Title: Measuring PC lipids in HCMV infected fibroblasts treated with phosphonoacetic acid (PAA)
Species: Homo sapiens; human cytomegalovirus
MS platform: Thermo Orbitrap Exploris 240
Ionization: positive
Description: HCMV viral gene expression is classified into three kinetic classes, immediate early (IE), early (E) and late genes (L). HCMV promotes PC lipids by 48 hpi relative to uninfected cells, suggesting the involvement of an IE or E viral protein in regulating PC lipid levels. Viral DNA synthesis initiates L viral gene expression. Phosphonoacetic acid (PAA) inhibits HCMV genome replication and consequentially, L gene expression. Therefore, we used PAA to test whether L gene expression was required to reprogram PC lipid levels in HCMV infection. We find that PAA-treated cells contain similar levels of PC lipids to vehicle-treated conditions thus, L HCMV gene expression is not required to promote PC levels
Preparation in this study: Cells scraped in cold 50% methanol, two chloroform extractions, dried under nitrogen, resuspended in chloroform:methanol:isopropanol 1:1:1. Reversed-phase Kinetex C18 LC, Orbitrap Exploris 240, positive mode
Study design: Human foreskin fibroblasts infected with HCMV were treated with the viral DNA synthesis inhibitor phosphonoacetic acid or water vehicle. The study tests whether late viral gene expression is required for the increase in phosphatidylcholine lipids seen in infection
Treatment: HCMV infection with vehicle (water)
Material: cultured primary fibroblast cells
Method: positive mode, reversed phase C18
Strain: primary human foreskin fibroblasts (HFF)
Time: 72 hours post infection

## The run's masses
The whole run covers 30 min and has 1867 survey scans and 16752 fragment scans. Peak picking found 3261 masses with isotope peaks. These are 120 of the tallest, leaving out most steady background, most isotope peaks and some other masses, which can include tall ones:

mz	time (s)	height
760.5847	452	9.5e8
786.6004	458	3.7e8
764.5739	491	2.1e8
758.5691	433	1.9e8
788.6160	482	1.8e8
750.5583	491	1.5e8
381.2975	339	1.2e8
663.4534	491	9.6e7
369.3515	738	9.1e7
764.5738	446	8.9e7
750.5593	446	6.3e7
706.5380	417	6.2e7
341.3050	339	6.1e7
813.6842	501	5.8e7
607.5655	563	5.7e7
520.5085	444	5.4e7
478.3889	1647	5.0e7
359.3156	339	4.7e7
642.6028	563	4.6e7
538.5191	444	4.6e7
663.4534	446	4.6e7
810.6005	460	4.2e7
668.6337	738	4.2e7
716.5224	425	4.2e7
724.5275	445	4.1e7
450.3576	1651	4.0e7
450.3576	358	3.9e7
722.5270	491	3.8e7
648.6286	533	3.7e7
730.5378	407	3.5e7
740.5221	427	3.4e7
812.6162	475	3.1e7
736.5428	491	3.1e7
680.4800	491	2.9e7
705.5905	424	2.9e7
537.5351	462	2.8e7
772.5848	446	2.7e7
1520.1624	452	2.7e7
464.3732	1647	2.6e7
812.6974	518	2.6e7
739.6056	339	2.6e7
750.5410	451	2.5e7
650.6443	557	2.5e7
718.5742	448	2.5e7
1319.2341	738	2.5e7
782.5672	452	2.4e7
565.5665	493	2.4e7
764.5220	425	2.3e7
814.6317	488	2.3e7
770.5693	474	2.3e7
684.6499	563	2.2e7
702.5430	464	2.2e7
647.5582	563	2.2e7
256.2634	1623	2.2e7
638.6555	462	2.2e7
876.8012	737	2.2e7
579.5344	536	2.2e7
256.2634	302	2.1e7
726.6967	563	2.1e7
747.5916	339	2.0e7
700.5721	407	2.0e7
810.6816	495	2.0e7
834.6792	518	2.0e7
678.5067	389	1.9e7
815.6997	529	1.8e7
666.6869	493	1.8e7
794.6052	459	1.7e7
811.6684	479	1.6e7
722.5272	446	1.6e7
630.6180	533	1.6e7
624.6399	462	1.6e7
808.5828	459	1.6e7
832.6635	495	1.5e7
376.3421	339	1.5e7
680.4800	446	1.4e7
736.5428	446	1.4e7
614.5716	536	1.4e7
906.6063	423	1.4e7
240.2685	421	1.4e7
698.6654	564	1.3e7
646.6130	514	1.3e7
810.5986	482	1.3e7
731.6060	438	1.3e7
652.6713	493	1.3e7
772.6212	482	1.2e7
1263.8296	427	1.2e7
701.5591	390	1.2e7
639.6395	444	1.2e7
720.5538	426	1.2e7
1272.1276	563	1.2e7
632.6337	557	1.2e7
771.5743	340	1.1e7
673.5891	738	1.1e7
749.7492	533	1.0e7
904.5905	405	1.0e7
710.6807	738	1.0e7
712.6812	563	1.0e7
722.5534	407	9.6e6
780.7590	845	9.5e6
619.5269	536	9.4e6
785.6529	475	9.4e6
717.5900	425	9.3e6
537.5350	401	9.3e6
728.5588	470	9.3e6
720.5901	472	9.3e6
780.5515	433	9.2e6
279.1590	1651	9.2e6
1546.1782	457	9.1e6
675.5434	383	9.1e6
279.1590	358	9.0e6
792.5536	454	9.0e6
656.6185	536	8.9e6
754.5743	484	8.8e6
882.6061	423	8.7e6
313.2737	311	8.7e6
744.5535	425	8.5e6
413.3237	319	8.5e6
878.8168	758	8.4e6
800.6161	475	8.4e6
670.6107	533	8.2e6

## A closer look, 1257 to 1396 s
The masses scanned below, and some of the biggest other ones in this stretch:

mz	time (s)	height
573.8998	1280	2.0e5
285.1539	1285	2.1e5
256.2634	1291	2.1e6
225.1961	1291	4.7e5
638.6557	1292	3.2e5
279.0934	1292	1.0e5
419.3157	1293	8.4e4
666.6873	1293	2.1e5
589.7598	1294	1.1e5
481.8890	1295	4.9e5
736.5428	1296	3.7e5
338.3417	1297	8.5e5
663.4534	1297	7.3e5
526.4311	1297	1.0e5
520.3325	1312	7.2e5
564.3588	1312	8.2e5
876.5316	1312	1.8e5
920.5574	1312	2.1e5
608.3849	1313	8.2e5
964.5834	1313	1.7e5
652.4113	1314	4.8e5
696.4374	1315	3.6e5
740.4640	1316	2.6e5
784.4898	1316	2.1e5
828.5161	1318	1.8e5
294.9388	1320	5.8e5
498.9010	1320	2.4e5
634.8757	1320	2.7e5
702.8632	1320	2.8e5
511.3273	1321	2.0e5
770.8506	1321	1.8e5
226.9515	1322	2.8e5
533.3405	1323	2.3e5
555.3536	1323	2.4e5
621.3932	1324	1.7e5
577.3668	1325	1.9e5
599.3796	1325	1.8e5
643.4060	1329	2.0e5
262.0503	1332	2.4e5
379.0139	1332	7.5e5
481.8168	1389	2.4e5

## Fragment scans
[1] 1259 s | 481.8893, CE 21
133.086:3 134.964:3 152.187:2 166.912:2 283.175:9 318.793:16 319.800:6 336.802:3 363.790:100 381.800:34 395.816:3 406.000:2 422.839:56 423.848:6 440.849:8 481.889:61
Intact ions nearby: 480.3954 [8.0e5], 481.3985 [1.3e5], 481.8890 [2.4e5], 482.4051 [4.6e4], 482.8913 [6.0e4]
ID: Likely inorganic or metal-containing ion.

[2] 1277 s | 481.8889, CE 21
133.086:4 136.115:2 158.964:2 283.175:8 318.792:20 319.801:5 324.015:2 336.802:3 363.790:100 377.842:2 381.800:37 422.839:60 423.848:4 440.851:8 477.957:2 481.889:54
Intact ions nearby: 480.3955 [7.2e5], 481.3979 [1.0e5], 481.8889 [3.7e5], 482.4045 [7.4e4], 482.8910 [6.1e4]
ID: Likely inorganic or metal-containing ion.

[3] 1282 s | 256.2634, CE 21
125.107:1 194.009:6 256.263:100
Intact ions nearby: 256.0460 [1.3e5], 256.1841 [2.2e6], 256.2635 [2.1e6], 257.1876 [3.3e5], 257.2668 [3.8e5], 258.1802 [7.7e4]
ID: Ion formula C16H34NO+; adduct and structure open. Possibly formed in the source. The spectrum may be mixed.

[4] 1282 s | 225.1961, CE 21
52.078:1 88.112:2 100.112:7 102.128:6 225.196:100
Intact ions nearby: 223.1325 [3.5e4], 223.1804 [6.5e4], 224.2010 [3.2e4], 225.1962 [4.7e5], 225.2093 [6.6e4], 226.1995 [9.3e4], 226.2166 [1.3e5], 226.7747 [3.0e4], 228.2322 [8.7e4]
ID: [M+H]+ of C13H24N2O: Dicyclohexylurea, O=C(NC1CCCCC1)NC1CCCCC1.
Possible structures for C13H24N2O [M+H]+ (probability):
  Dicyclohexylurea, O=C(NC1CCCCC1)NC1CCCCC1 0.92
  none of these 0.08
Peak assignments:
  88.112 = C5H14N+
  100.112 = C6H14N+
  102.128 = C6H16N+
  225.196 = C13H25N2O+ (precursor)

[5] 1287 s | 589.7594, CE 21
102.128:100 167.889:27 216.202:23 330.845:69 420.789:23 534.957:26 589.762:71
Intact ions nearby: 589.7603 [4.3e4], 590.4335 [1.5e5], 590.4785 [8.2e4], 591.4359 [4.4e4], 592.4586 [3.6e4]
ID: Likely inorganic or metal-containing ion. The spectrum may be mixed.

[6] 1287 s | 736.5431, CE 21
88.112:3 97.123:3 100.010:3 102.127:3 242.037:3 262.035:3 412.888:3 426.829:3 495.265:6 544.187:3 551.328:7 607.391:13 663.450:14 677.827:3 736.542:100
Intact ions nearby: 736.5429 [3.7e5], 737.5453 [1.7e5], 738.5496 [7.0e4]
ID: Tentative composition C51H71NNaO+. A better scan would help confirm this.

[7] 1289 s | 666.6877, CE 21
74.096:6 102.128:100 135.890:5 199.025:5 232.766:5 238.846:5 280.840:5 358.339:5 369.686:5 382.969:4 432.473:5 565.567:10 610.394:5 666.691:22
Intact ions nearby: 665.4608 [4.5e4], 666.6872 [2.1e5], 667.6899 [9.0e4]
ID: Ranked ion formulas (unconfirmed): C42H88N3O2+, score 0.10.

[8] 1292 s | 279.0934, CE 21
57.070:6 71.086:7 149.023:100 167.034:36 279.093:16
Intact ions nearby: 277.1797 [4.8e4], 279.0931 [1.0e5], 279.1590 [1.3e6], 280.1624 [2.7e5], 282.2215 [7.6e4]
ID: Unassigned. The spectrum may be mixed.

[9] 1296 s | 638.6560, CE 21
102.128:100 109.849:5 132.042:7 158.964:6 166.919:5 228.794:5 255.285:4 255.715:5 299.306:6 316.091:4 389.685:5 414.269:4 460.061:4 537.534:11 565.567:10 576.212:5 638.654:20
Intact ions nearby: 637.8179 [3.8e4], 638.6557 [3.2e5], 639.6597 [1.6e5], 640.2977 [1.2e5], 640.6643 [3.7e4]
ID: Ranked ion formulas (unconfirmed): C40H84N3O2+, score 0.22.

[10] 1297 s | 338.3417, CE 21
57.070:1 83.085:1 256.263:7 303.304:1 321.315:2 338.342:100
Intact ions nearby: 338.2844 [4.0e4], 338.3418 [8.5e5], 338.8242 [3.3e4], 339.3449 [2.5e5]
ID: Likely formula C22H43NO ([M+H]+, ion C22H44NO+).
Possible structures for C22H43NO [M+H]+ (probability):
  N-cyclohexylhexadecanamide, CCCCCCCCCCCCCCCC(=O)NC1CCCCC1 0.11
  none of these 0.89
Peak assignments:
  57.070 = C4H9+
  83.085 = C6H11+
  256.263 = C16H34NO+ (C6H10 lost)
  303.304 = C22H39+ (H2O + NH3 lost)
  321.315 = C22H41O+ (NH3 lost)
  338.342 = C22H44NO+ (precursor)

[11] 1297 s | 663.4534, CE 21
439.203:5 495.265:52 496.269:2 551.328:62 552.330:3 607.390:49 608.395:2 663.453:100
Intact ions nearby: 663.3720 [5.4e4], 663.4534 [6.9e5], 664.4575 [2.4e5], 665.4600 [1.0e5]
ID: Likely Tris(2,4-di-tert-butylphenyl)phosphate, CC(C)(C)c1ccc(OP(=O)(Oc2ccc(C(C)(C)C)cc2C(C)(C)C)Oc2ccc(C(C)(C)C)cc2C(C)(C)C)c(C(C)(C)C)c1 (C42H63O4P, [M+H]+). Class: Organic phosphoric acids and derivatives.
Possible structures for C42H63O4P [M+H]+ (probability):
  Tris(2,4-di-tert-butylphenyl)phosphate, CC(C)(C)c1ccc(OP(=O)(Oc2ccc(C(C)(C)C)cc2C(C)(C)C)Oc2ccc(C(C)(C)C)cc2C(C)(C)C)c(C(C)(C)C)c1 0.81
  none of these 0.19
Peak assignments:
  439.203 = C26H32O4P+
  495.265 = C30H40O4P+
  551.328 = C34H48O4P+
  607.390 = C38H56O4P+ (C4H8 lost)
  663.453 = C42H64O4P+ (precursor)

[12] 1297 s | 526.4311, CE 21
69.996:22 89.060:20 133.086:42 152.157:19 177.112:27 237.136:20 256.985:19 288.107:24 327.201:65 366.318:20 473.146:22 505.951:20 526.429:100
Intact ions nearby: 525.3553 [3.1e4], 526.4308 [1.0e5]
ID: Tentative composition C27H60NO8+. This spectrum alone may not be enough to confirm it.

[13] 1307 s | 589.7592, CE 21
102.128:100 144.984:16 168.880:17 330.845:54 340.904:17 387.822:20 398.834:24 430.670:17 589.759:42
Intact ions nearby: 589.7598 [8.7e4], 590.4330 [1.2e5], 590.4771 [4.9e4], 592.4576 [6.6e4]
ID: Likely inorganic or metal-containing ion. The spectrum may be mixed.

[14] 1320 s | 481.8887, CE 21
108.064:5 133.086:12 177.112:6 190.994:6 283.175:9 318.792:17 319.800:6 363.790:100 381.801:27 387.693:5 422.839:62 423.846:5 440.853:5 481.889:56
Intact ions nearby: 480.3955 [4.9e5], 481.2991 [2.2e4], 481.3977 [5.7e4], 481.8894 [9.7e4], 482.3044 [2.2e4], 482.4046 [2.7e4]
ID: Likely inorganic or metal-containing ion. The spectrum may be mixed.

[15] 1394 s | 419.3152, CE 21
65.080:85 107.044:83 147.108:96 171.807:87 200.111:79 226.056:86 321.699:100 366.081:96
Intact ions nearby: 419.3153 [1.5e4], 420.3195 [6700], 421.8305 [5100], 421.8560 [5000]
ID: Tentative composition C26H43O4+. A better scan would help confirm this. Much of the strong signal is not assigned to this ion.

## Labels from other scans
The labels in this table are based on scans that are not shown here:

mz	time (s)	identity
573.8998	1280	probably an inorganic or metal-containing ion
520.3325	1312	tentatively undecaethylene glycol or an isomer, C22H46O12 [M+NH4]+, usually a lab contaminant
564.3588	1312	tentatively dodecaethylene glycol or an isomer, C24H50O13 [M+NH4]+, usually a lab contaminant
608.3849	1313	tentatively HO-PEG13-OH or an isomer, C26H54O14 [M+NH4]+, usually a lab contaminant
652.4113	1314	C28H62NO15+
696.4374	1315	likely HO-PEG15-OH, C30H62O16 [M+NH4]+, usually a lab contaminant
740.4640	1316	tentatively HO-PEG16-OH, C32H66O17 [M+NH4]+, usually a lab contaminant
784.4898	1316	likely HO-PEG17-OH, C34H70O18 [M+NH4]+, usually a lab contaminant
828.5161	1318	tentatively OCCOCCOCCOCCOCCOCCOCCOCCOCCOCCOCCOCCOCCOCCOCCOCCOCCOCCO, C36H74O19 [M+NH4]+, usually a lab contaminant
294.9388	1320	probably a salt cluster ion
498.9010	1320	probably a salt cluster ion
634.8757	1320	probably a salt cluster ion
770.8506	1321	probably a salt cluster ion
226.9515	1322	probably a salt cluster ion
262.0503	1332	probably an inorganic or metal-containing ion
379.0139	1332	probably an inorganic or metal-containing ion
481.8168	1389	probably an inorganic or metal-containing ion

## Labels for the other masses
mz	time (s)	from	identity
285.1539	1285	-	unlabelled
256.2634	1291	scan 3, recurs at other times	probably C16H34NO+ (the spectrum may be mixed) (perhaps background, or a peak's tail)
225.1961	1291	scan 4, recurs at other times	Dicyclohexylurea, C13H24N2O [M+H]+, usually a lab contaminant (perhaps background, or a peak's tail)
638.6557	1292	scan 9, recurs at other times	unlabelled (perhaps background, or a peak's tail)
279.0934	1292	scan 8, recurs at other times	unlabelled (perhaps background, or a peak's tail)
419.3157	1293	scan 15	tentatively C26H43O4+ (the spectrum may be mixed)
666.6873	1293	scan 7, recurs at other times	unlabelled (perhaps background, or a peak's tail)
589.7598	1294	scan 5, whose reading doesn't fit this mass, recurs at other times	unlabelled (perhaps background, or a peak's tail)
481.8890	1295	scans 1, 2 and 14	probably an inorganic or metal-containing ion
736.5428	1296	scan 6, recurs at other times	tentatively C51H71NNaO+ (perhaps background, or a peak's tail)
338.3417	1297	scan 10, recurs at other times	probably C22H43NO [M+H]+ (perhaps background, or a peak's tail)
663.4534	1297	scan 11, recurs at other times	likely Tris(2,4-di-tert-butylphenyl)phosphate, C42H63O4P [M+H]+, usually a lab contaminant (perhaps background, or a peak's tail)
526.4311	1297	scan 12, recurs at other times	tentatively C27H60NO8+ (perhaps background, or a peak's tail)
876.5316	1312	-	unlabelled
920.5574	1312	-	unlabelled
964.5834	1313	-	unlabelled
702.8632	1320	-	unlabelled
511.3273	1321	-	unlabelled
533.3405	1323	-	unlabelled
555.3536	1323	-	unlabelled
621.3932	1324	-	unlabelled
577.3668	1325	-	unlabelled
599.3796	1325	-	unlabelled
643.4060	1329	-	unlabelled